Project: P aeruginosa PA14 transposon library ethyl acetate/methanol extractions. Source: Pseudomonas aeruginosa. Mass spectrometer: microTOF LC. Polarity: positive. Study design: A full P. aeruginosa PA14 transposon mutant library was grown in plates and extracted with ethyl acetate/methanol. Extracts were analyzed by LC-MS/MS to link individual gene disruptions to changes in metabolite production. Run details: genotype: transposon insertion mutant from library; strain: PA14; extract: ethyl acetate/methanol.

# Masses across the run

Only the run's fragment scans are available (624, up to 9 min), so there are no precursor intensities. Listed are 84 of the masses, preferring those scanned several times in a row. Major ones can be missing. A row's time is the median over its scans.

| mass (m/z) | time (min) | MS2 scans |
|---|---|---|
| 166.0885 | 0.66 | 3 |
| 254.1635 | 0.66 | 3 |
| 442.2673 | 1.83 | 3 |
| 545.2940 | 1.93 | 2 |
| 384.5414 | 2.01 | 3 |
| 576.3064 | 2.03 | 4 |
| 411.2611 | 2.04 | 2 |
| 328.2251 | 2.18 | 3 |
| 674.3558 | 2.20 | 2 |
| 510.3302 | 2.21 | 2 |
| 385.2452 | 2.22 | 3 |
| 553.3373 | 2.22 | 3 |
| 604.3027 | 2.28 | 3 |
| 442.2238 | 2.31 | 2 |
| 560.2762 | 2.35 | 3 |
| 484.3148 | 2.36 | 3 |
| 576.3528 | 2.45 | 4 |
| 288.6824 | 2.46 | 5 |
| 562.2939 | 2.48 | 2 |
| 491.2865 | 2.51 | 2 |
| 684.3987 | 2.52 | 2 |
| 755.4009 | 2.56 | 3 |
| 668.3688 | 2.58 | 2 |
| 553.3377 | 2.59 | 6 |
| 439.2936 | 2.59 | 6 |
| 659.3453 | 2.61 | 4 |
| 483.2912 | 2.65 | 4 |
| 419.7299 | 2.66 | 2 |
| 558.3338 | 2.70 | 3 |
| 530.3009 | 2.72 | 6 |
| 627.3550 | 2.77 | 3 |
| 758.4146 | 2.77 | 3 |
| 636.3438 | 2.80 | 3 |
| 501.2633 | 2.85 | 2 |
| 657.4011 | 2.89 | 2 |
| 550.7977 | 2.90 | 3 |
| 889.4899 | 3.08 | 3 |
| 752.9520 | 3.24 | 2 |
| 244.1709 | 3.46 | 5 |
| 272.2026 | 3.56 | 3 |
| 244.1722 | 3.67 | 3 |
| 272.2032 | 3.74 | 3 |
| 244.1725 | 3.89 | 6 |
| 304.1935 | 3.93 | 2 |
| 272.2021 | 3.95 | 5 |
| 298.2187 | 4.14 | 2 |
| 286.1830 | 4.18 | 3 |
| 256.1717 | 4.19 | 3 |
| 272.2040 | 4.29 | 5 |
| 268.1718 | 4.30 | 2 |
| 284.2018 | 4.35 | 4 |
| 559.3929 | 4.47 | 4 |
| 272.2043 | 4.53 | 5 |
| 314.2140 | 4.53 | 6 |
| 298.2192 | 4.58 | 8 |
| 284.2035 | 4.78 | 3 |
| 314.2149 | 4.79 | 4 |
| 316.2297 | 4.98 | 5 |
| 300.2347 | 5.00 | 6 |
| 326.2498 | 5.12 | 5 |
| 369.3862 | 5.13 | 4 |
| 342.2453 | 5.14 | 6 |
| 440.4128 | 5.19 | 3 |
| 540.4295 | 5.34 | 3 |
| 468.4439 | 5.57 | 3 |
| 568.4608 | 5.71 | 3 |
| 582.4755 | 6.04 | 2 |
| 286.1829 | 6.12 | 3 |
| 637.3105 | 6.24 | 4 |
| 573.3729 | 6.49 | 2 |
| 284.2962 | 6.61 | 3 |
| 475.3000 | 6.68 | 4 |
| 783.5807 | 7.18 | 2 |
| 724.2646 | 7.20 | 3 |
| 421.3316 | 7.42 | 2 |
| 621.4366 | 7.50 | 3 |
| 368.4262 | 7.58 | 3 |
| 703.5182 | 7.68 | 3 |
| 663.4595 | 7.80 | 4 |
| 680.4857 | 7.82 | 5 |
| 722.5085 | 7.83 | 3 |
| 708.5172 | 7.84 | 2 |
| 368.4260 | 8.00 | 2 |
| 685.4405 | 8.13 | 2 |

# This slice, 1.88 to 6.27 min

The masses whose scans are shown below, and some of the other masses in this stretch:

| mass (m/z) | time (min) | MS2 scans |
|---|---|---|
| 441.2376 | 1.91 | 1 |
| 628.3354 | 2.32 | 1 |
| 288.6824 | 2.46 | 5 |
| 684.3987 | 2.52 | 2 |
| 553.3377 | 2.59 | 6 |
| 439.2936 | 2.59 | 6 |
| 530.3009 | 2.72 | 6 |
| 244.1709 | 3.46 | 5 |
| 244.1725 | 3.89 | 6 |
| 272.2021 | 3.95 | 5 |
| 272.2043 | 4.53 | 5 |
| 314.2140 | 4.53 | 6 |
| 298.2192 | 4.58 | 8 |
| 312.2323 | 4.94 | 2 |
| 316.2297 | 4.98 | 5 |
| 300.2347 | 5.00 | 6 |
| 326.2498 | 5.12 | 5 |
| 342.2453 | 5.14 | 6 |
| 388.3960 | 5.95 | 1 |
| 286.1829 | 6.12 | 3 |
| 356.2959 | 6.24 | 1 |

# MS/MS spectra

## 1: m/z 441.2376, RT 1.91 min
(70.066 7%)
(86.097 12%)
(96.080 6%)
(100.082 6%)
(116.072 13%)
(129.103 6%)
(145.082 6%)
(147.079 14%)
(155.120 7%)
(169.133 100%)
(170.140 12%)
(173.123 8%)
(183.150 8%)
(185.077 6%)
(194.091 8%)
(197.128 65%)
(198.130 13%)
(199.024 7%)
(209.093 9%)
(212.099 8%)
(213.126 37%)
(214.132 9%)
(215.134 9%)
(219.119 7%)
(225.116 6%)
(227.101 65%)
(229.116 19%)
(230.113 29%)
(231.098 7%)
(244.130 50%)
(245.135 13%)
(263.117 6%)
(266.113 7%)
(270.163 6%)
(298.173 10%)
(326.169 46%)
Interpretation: C20H33N4O7+; most likely C20H32N4O7 as [M+H]+. No structure assigned. (p = 0.94).
Candidates for C20H32N4O7 [M+H]+, with the chance of each: CC(C)C(NC(=O)C1CCCN1)C(=O)NC(CCC(=O)O)C(=O)N1CCCC1C(=O)O (in silico), p=0.14; something else, p=0.86
Peak assignments: m/z 326.169 C15H24N3O5+; m/z 270.163 C9H24N3O6+; m/z 266.113 C12H16N3O4+; m/z 244.130 C10H18N3O4+; m/z 231.098 C9H15N2O5+; m/z 230.113 C9H16N3O4+; m/z 219.119 C17H15+; m/z 214.132 C13H16N3+; m/z 209.093 C10H13N2O3+; m/z 197.128 C10H17N2O2+; m/z 194.091 C9H12N3O2+; m/z 185.077 C4H13N2O6+; m/z 183.150 C10H19N2O+; m/z 169.133 C9H17N2O+; m/z 129.103 C6H13N2O+; m/z 116.072 C5H10NO2+; m/z 96.080 C6H10N+; m/z 86.097 C5H12N+; m/z 70.066 C4H8N+

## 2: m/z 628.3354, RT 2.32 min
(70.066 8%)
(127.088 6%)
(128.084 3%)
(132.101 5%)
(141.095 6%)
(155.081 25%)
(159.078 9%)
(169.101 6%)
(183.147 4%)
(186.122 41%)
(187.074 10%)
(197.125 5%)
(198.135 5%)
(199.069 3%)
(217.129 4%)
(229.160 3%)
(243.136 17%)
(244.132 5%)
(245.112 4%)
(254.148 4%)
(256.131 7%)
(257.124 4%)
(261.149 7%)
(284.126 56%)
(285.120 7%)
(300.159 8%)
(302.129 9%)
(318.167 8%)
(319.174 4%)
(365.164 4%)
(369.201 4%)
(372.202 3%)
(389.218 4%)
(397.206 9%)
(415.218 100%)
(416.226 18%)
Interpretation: C27H46N7O10+; most likely C27H45N7O10 as [M+H]+. No structure assigned. (p = 0.95).
Candidates for C27H45N7O10 [M+H]+, with the chance of each: CCC(C)C(NC(=O)C(CCC(=O)O)NC(=O)CNC(=O)C1CCCN1C(=O)C(NC(=O)C(N)CC(N)=O)C(C)C)C(=O)O (in silico), p=0.08; CC(C)CC(NC(=O)C(CCC(=O)O)NC(=O)CNC(=O)C1CCCN1C(=O)C(NC(=O)C(N)CC(N)=O)C(C)C)C(=O)O (in silico), p=0.03; something else, p=0.89
Peak assignments: m/z 261.149 C16H21O3+; m/z 217.129 C8H17N4O3+; m/z 198.135 C8H16N5O+; m/z 197.125 C5H17N4O4+; m/z 169.101 C13H13+; m/z 159.078 C6H11N2O3+; m/z 155.081 C7H11N2O2+; m/z 132.101 C6H14NO2+; m/z 127.088 C6H11N2O+; m/z 70.066 C4H8N+

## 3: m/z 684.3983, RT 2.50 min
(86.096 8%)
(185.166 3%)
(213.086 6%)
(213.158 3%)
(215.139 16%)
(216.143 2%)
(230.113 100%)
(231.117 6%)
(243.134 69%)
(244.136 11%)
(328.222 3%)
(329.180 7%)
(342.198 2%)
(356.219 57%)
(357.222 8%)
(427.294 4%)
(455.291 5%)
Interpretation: C31H54N7O10+; most likely C31H53N7O10 as [M+H]+. No structure assigned. (p = 0.94). Class: Carboxylic acids and derivatives.
Peak assignments: m/z 215.139 C10H19N2O3+; m/z 86.096 C5H12N+

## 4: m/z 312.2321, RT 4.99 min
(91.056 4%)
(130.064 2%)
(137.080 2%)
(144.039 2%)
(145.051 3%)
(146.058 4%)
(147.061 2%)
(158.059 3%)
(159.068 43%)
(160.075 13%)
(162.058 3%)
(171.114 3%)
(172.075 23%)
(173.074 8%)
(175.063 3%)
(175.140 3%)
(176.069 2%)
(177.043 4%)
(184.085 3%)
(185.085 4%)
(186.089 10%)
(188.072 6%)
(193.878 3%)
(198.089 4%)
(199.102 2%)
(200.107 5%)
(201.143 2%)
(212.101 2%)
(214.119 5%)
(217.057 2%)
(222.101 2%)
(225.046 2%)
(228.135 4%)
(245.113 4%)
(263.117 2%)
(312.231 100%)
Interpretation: C21H30NO+; most likely C21H29NO as [M+H]+. No structure assigned. (p = 0.92). Class: Quinolines and derivatives.
Candidates for C21H29NO [M+H]+, with the chance of each: 2-(3'-(2'-hexylcyclopropyl)propyl)-4-hydroxyquinoline, CCCCCCC1CC1CCCc1cc(=O)c2ccccc2[nH]1, p=0.08; CCCCCCC=CCCCCc1cc(=O)c2ccccc2[nH]1 (in silico), p=0.05; something else, p=0.87
Peak assignments: m/z 312.231 C21H30NO+ precursor; m/z 200.107 C13H14NO+; m/z 186.089 C12H12NO+; m/z 172.075 C11H10NO+; m/z 160.075 C10H10NO+; m/z 158.059 C10H8NO+; m/z 146.058 C9H8NO+; m/z 130.064 C9H8N+; m/z 91.056 C7H7+

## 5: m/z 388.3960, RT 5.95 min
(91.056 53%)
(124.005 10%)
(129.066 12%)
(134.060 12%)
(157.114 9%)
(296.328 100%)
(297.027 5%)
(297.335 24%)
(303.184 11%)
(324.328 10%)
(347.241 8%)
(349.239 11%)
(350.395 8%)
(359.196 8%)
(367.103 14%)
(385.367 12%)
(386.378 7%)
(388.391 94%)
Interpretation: [M]+ of C27H50N; probably N-Benzyldimethylstearyl ammonium, CCCCCCCCCCCCCCCCCC[N+](C)(C)Cc1ccccc1 or a near isomer. (p = 0.71). Class: Benzene and substituted derivatives.
Peak assignments: m/z 388.391 C27H50N+ precursor; m/z 296.328 C20H42N+ (C7H8 lost); m/z 91.056 C7H7+

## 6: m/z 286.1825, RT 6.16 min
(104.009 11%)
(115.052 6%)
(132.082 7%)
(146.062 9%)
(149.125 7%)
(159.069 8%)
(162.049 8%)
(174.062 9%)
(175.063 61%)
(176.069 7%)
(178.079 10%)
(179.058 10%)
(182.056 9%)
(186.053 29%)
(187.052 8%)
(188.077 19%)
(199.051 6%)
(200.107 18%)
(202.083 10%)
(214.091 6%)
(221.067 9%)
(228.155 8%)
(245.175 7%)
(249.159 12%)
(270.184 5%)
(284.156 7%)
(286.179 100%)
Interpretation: Tentative composition C18H24NO2+.

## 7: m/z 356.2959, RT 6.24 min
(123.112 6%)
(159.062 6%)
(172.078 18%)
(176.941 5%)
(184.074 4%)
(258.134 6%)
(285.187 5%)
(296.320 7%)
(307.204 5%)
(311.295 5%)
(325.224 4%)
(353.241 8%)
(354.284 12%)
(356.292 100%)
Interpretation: Tentative composition C24H38NO+. This scan alone may not settle the call.

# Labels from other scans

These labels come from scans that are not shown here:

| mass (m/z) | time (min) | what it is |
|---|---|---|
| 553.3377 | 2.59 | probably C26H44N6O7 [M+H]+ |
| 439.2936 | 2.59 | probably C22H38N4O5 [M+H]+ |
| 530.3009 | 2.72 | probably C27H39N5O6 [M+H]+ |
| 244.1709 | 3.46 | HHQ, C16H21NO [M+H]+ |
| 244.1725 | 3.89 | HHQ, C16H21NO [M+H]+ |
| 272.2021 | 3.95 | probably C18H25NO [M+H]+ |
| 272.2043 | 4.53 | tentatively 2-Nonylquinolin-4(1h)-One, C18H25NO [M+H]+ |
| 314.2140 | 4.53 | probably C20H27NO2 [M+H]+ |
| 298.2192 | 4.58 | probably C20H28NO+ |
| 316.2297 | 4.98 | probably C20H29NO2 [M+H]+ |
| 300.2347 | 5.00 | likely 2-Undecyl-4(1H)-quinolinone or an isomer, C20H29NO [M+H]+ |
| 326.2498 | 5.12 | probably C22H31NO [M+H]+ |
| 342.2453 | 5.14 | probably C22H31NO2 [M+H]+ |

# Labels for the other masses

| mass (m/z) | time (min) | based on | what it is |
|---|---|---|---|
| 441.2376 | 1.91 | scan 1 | probably C20H32N4O7 [M+H]+ |
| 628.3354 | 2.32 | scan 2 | probably C27H45N7O10 [M+H]+ |
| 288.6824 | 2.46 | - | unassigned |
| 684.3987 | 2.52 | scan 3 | probably C31H53N7O10 [M+H]+ |
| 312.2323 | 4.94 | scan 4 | probably C21H29NO [M+H]+ |
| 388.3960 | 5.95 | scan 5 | likely N-Benzyldimethylstearyl ammonium or an isomer, C27H50N [M]+, usually a lab contaminant |
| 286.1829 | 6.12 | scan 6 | tentatively C18H24NO2+ |
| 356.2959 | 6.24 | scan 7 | tentatively C24H38NO+ |